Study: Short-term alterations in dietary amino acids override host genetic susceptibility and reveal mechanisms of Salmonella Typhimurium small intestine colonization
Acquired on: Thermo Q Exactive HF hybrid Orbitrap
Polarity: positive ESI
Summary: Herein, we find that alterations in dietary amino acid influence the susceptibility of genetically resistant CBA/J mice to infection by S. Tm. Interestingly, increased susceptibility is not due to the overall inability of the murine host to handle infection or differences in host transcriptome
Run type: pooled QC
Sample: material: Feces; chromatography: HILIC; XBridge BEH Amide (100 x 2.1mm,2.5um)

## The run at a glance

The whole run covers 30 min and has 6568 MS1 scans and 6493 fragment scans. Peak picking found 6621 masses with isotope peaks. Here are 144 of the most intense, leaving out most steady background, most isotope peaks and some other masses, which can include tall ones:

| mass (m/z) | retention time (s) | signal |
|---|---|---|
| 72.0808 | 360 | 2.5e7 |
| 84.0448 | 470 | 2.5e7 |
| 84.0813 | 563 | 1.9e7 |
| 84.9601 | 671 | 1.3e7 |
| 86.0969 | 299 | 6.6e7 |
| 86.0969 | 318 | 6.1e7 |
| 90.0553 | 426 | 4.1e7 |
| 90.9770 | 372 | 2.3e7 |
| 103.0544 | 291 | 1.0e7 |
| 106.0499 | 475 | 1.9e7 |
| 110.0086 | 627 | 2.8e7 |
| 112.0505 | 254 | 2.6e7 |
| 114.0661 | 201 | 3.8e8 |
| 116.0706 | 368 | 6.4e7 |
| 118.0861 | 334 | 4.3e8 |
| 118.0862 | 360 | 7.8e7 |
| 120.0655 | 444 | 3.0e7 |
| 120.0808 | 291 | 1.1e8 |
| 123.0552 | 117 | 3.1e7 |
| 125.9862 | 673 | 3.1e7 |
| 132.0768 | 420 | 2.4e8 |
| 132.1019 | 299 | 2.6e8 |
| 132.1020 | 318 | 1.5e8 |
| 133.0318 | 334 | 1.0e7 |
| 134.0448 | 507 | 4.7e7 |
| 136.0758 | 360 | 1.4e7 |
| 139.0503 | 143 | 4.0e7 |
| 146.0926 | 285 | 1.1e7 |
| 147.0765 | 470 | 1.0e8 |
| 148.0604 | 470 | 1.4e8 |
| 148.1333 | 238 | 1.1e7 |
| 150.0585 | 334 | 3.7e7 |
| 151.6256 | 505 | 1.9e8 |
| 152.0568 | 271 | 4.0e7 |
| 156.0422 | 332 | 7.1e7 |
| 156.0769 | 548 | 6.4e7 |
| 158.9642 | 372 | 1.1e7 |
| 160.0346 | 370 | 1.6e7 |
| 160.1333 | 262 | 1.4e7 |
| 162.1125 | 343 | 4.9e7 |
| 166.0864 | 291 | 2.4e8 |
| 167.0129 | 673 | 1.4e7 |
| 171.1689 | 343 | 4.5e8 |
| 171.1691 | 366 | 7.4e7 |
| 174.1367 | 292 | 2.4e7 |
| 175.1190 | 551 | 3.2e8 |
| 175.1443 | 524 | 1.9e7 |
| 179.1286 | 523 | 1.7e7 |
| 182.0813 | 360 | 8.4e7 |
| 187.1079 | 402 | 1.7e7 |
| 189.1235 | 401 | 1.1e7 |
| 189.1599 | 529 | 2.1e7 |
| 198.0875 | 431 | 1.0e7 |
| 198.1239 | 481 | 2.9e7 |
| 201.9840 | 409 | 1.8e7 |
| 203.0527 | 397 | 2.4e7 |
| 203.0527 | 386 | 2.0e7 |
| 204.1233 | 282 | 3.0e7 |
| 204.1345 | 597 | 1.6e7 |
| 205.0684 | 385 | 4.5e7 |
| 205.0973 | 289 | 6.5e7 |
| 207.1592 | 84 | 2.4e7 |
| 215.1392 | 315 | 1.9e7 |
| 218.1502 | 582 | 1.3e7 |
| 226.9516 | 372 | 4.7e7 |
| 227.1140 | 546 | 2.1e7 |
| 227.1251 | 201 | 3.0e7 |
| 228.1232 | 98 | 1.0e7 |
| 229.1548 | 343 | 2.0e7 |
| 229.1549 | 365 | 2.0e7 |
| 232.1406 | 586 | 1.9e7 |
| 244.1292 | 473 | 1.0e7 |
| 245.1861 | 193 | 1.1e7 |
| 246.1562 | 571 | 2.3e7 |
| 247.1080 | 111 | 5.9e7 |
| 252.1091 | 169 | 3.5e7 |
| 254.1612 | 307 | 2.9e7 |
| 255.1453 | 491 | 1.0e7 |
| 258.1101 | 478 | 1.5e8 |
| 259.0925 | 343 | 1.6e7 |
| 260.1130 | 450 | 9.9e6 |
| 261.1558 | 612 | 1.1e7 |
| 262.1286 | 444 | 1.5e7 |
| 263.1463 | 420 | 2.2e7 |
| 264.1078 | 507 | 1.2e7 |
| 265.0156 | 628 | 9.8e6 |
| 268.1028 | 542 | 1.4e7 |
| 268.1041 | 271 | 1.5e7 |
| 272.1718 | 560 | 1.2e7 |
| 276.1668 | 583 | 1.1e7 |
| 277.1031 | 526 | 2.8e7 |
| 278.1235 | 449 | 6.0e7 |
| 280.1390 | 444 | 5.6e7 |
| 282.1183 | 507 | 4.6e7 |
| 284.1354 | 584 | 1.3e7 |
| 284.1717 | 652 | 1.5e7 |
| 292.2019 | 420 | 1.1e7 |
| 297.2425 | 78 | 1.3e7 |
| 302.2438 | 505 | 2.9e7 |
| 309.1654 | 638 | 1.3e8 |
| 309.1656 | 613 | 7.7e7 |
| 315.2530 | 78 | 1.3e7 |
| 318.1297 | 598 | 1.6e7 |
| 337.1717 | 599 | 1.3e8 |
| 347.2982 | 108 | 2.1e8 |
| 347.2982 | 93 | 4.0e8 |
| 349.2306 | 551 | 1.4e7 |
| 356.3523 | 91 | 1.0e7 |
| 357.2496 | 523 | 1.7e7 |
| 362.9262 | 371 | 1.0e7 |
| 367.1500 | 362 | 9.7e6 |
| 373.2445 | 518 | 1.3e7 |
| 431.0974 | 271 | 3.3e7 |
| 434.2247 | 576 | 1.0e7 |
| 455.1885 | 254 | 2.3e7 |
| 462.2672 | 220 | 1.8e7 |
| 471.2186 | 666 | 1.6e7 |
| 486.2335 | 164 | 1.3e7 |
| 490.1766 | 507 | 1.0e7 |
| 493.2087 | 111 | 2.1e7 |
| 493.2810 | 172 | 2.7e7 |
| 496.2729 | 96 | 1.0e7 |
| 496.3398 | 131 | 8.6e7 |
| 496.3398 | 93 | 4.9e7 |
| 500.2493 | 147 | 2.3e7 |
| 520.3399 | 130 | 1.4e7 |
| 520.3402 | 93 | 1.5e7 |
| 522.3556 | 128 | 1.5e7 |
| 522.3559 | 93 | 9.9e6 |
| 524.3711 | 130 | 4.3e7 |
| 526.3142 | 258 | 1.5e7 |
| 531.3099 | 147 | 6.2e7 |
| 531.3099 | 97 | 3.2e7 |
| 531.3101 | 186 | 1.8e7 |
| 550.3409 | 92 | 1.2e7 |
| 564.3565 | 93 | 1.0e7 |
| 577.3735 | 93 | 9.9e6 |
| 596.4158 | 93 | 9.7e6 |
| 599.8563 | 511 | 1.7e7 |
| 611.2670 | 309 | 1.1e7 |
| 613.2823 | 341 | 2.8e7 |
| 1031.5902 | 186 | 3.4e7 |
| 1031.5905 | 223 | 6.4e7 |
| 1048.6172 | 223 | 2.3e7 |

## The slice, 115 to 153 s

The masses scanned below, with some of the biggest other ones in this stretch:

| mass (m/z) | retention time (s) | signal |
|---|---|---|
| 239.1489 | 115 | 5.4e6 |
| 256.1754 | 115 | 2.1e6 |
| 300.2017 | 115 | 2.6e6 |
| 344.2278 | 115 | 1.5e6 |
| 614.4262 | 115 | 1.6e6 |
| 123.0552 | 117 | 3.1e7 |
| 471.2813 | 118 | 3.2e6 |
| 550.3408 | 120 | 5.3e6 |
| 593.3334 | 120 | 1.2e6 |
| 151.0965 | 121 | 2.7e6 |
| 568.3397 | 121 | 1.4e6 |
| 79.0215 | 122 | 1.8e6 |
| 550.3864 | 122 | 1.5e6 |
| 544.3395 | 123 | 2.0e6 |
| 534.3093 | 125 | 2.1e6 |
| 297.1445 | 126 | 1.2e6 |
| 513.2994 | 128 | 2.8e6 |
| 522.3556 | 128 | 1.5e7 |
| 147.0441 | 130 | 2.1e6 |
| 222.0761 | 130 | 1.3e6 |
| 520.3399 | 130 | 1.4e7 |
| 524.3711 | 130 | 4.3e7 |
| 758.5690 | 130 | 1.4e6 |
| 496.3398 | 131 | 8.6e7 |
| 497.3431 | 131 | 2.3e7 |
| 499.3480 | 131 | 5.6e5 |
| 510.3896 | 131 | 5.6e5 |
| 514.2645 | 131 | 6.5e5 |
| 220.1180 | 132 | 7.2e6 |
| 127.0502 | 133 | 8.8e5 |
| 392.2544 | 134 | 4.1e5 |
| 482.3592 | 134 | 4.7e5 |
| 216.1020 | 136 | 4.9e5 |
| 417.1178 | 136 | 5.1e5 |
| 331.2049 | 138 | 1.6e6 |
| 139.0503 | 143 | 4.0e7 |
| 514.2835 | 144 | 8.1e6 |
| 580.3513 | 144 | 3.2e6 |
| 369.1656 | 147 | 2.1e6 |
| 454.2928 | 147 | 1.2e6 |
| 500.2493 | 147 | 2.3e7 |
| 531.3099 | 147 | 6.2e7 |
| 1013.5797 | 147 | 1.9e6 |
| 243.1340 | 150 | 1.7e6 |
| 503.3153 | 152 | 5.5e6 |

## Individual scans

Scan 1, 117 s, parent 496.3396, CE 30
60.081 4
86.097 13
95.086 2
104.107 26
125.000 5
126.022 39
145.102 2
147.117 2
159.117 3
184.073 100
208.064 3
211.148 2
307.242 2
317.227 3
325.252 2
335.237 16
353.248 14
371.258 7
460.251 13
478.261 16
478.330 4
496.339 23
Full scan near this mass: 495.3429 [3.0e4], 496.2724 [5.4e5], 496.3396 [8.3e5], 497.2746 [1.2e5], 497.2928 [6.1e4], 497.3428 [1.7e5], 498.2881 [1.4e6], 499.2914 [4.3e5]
lysophosphatidylcholine; LPC 16:0; C24H50NO7P; [M+H]+.
Peak assignments:
  m/z 496.339 precursor
  m/z 478.330 C24H49NO6P+
  m/z 184.073 C5H15NO4P+
  m/z 125.000 C2H6O4P+
  m/z 104.107 C5H14NO+
  m/z 86.097 C5H12N+

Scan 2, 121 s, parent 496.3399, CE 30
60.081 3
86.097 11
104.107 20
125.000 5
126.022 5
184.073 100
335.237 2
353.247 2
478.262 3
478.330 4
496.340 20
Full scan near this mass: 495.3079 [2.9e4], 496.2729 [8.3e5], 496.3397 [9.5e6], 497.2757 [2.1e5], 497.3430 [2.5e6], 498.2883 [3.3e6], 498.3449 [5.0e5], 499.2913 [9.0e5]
Lipid: LPC 16:0 (C24H50NO7P, [M+H]+). The spectrum gives chain length, not branching or attachment site.
Peak assignments:
  m/z 496.340 precursor
  m/z 478.330 C24H49NO6P+
  m/z 184.073 C5H15NO4P+
  m/z 125.000 C2H6O4P+
  m/z 104.107 C5H14NO+
  m/z 86.097 C5H12N+

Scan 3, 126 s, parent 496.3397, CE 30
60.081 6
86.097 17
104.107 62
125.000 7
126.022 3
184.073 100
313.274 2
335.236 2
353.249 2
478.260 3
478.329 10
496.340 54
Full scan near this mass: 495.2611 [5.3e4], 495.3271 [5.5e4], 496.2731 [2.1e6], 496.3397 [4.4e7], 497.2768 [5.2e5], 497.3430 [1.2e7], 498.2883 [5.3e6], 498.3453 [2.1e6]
Level 3: LPC 16:0 | C24H50NO7P | [M+H]+. Branching and the place of the chain on the backbone are not determined.
Peak assignments:
  m/z 496.340 precursor
  m/z 478.329 C24H49NO6P+
  m/z 184.073 C5H15NO4P+
  m/z 125.000 C2H6O4P+
  m/z 104.107 C5H14NO+
  m/z 86.097 C5H12N+
  m/z 60.081 C3H10N+

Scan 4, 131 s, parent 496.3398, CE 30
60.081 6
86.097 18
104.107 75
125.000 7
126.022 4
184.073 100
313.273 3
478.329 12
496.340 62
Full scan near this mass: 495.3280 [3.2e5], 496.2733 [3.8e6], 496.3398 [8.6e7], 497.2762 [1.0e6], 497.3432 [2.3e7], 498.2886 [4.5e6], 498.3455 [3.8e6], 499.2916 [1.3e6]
Level 3: LPC 16:0 | C24H50NO7P | [M+H]+. The spectrum gives chain length, not branching or attachment site.
Peak assignments:
  m/z 496.340 precursor
  m/z 478.329 C24H49NO6P+
  m/z 184.073 C5H15NO4P+
  m/z 125.000 C2H6O4P+
  m/z 104.107 C5H14NO+
  m/z 86.097 C5H12N+
  m/z 60.081 C3H10N+

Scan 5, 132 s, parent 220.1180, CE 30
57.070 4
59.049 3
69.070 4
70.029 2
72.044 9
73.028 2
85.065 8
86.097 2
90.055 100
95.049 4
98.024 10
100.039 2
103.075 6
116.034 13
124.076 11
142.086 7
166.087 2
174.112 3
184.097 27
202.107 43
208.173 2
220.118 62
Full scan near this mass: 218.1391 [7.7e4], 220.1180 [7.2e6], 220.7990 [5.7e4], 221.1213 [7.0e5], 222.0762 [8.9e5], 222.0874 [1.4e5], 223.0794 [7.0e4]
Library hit: pantothenic acid; C9H17NO5; [M+H]+; C(CC(=O)O)NC(=O)C(O)C(C)(C)CO. Compound class: Organooxygen compounds.
Peak assignments:
  m/z 220.118 precursor
  m/z 202.107 C9H16NO4+
  m/z 184.097 C9H14NO3+
  m/z 174.112 C8H16NO3+
  m/z 166.087 C9H12NO2+
  m/z 142.086 C7H12NO2+
  m/z 124.076 C7H10NO+
  m/z 116.034 C4H6NO3+
  m/z 103.075 C5H11O2+
  m/z 100.039 C4H6NO2+
  m/z 98.024 C4H4NO2+
  m/z 95.049 C6H7O+
  m/z 90.055 C3H8NO2+
  m/z 86.097 C5H12N+
  m/z 85.065 C5H9O+
  m/z 73.028 C3H5O2+
  m/z 72.044 C3H6NO+
  m/z 70.029 C3H4NO+
  m/z 69.070 C5H9+
  m/z 59.049 C3H7O+
  m/z 57.070 C4H9+

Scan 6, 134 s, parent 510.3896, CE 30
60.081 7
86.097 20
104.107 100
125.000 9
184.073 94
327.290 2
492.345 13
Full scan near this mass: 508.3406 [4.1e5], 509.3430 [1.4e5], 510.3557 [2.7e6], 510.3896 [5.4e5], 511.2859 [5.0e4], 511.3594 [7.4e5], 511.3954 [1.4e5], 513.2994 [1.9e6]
Likely the lipid LPC O-18:0 (C26H56NO6P, [M+H]+). Confidence 0.76. The spectrum may be mixed.
Peak assignments:
  m/z 184.073 C5H15NO4P+
  m/z 125.000 C2H6O4P+
  m/z 104.107 C5H14NO+
  m/z 86.097 C5H12N+
  m/z 60.081 C3H10N+

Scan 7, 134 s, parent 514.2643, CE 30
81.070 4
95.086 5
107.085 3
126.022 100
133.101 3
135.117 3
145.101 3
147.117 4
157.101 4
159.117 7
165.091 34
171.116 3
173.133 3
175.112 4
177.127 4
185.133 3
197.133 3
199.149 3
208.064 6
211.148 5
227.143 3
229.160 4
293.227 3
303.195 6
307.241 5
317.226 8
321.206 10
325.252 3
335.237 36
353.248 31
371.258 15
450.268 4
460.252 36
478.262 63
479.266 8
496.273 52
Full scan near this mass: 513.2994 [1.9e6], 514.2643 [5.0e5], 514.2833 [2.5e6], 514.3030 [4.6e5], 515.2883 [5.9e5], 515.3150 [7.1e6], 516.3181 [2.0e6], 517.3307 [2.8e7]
Low-mass fragments fit 165.091 C10H13O2+, 159.117 C12H15+, 95.086 C7H11+. No formula scored well. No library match. The spectrum may be mixed.

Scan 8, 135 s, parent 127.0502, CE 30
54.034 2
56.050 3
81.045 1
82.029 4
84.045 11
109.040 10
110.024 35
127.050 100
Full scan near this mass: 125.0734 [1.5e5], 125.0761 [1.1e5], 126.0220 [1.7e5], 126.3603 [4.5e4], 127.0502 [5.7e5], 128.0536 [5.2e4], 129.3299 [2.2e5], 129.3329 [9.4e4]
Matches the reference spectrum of Thymine. Formula C5H6N2O2, ion [M+H]+, structure Cc1cnc(O)nc1O. Compound class: Diazines.
Peak assignments:
  m/z 127.050 precursor
  m/z 110.024 C5H4NO2+
  m/z 109.040 C5H5N2O+
  m/z 84.045 C4H6NO+
  m/z 82.029 C4H4NO+
  m/z 81.045 C4H5N2+
  m/z 56.050 C3H6N+
  m/z 54.034 C3H4N+

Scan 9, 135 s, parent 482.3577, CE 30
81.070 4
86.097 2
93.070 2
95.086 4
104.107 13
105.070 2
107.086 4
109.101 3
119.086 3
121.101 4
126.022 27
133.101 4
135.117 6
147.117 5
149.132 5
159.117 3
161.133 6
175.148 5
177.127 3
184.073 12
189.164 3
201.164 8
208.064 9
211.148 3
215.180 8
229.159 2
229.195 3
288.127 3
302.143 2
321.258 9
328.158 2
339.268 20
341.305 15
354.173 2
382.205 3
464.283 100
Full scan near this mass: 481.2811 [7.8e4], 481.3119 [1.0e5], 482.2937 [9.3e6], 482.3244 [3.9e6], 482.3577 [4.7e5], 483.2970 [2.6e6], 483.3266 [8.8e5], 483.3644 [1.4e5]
Low-mass fragments fit 161.133 C12H17+, 135.117 C10H15+, 104.107 C5H14NO+. No formula scored well. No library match. The spectrum may be mixed.

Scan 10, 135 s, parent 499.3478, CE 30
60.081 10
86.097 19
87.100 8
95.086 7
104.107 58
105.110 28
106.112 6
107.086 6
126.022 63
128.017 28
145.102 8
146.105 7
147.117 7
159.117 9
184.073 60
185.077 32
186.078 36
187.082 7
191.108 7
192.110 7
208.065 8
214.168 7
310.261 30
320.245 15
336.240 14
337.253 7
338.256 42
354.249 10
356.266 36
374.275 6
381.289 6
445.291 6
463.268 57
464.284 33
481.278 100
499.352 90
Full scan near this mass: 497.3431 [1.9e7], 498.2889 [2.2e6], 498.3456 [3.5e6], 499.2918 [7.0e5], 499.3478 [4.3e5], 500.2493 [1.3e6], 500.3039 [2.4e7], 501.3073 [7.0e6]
Low-mass fragments fit 159.117 C12H15+, 145.102 C11H13+, 107.086 C8H11+, 104.107 C5H14NO+, 95.086 C7H11+, 86.097 C5H12N+, 60.081 C3H10N+. No formula scored well. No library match. The spectrum may be mixed.

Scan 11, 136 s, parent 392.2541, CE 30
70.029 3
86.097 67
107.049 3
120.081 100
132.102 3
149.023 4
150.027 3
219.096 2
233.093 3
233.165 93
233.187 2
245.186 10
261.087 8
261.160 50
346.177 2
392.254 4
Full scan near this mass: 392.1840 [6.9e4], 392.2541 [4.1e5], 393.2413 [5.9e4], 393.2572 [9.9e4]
Tentatively Phe-Leu-Ile, CCC(C)C(NC(=O)C(CC(C)C)NC(=O)C(N)Cc1ccccc1)C(=O)O or a related isomer (C21H33N3O4, [M+H]+). Confidence 0.52. Class: Polypeptides.
Peak assignments:
  m/z 392.254 precursor
  m/z 261.160 C15H21N2O2+
  m/z 245.186 C12H25N2O3+
  m/z 233.165 C14H21N2O+
  m/z 120.081 C8H10N+
  m/z 86.097 C5H12N+

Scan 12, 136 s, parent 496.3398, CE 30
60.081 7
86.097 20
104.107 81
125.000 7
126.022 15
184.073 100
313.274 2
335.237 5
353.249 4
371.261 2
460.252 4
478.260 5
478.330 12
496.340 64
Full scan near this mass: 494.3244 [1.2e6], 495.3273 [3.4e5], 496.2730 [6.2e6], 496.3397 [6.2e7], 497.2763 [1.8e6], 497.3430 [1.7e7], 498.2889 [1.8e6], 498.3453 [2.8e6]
Level 3: LPC 16:0 | C24H50NO7P | [M+H]+.
Peak assignments:
  m/z 496.340 precursor
  m/z 478.330 C24H49NO6P+
  m/z 184.073 C5H15NO4P+
  m/z 125.000 C2H6O4P+
  m/z 104.107 C5H14NO+
  m/z 86.097 C5H12N+
  m/z 60.081 C3H10N+

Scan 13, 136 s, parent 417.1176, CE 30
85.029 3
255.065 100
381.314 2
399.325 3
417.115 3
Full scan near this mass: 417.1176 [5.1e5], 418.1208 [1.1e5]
Ion C21H21O9+, likely [M+H]+ of C21H20O9; structure open. Confidence 0.70.
Peak assignments:
  m/z 417.115 precursor
  m/z 255.065 C15H11O4+
Structure candidates for C21H20O9 [M+H]+, most likely first:
  Daidzin, O=c1c(-c2ccc(O)cc2)coc2cc(OC3OC(CO)C(O)C(O)C3O)ccc12 (0.33)
  none of these (0.67)

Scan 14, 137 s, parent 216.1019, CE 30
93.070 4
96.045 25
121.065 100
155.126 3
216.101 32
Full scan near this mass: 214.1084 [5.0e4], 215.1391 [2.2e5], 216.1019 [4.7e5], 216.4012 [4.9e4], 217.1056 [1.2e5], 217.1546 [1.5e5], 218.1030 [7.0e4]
Ion formula C13H14NO2+; adduct and structure open. Confidence 0.91.
Peak assignments:
  m/z 216.101 precursor
  m/z 121.065 C8H9O+
  m/z 96.045 C5H6NO+
  m/z 93.070 C7H9+

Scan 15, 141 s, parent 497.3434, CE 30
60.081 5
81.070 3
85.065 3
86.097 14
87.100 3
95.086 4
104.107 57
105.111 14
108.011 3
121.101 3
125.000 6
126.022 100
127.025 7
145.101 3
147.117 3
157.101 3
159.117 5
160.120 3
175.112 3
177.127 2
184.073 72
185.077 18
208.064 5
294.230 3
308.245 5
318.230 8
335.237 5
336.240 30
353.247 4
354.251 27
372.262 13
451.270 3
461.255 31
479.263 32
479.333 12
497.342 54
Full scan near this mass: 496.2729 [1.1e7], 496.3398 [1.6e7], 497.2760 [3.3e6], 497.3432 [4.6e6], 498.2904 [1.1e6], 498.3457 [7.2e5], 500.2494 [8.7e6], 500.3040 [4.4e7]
Ion formula C24H51NO7P+; adduct and structure open. What was isolated is the M+1 isotope of that ion.

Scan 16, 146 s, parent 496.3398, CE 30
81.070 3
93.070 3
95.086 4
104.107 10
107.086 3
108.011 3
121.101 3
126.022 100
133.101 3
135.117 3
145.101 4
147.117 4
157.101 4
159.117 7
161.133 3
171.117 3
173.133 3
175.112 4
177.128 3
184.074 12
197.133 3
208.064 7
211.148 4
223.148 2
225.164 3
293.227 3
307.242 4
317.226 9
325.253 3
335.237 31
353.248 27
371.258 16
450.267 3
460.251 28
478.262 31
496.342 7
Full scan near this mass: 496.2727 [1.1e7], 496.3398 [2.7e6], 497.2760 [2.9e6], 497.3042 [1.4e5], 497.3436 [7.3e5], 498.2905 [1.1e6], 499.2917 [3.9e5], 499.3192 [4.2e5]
Tentative composition C24H51NO7P+. A better scan would help confirm this. The spectrum may be mixed.

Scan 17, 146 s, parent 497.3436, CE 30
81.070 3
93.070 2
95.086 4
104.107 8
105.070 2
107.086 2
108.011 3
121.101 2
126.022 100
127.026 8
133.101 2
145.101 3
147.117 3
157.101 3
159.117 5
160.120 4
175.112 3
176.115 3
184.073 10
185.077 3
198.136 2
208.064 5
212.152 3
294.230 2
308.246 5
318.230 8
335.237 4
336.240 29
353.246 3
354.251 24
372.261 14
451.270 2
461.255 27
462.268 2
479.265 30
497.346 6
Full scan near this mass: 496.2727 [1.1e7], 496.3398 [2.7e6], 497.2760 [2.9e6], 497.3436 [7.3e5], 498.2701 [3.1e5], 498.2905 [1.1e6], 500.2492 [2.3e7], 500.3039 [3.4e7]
Ion formula C24H51NO7P+; adduct and structure open. What was isolated is the M+1 isotope of that ion. The spectrum may be mixed.

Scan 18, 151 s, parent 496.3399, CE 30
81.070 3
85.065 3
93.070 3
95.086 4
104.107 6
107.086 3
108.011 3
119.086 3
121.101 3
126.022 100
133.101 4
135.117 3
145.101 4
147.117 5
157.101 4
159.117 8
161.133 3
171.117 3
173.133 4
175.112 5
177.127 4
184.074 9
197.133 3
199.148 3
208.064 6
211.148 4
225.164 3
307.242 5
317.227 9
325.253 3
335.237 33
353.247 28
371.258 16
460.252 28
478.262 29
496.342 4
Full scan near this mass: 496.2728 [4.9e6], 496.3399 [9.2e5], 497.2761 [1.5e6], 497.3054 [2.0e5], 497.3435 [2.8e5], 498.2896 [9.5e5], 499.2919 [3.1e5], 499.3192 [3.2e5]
Tentative composition C24H51NO7P+. A better scan would help confirm this. The spectrum may be mixed.

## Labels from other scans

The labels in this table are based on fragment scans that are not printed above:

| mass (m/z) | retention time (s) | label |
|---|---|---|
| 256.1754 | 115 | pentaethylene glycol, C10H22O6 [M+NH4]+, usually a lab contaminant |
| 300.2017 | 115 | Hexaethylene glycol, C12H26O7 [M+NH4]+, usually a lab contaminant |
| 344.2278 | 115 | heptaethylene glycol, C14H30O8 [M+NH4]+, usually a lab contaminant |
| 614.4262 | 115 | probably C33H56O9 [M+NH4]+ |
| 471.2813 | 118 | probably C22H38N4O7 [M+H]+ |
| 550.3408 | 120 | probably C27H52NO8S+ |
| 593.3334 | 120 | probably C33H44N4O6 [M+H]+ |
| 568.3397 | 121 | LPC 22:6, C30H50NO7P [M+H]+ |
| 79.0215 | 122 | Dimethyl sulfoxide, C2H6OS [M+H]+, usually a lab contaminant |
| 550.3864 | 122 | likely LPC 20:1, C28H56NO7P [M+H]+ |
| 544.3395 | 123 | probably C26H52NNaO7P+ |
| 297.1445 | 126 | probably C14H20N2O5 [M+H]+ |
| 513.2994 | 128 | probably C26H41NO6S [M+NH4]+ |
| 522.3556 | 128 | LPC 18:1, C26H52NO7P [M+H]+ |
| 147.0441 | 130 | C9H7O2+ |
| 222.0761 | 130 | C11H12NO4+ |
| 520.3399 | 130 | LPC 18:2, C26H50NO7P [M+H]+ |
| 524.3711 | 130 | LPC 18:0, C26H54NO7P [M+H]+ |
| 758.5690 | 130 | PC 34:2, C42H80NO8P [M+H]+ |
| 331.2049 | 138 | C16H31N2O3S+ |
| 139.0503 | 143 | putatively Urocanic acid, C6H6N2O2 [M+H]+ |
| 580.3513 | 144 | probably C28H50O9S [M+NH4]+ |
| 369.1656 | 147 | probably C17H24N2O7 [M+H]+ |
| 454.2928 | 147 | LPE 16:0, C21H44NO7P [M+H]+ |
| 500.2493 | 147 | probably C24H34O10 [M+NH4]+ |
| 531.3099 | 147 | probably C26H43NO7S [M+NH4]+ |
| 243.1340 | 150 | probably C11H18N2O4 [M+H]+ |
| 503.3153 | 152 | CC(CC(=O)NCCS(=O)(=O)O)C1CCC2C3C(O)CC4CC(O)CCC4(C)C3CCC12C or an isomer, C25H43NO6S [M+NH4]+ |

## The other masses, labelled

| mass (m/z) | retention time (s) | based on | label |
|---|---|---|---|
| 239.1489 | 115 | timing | probably [M+H]+ of the molecule that gives 256.1754 (pentaethylene glycol), usually a lab contaminant |
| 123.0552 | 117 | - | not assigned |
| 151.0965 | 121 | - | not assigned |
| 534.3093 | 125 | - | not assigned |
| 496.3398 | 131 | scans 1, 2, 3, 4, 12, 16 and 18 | LPC 16:0, C24H50NO7P [M+H]+ |
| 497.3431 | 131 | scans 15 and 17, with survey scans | probably an isotope peak of 496.3398 |
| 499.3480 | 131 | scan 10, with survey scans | probably an isotope peak of 496.3398 |
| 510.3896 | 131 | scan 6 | likely LPC O-18:0, C26H56NO6P [M+H]+ (the spectrum may be mixed) |
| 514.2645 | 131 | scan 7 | not assigned |
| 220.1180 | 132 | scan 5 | putatively pantothenic acid, C9H17NO5 [M+H]+ |
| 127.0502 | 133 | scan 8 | putatively Thymine, C5H6N2O2 [M+H]+ |
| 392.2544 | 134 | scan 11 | tentatively Phe-Leu-Ile or an isomer, C21H33N3O4 [M+H]+ |
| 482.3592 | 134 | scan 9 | not assigned |
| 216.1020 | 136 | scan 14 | C13H14NO2+ |
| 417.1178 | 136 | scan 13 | probably C21H20O9 [M+H]+ |
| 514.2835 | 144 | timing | probably [M+H]+ of the molecule that gives 531.3099 (C26H43NO7S) |
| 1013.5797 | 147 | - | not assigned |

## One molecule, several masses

- At 115 s, 2 masses probably come from one molecule, pentaethylene glycol (C10H22O6), usually a lab contaminant: 256.1754 [M+NH4]+ and 239.1489 [M+H]+.
- At 147 s, 2 masses probably come from one molecule, C26H43NO7S: 531.3099 [M+NH4]+ and 514.2835 [M+H]+.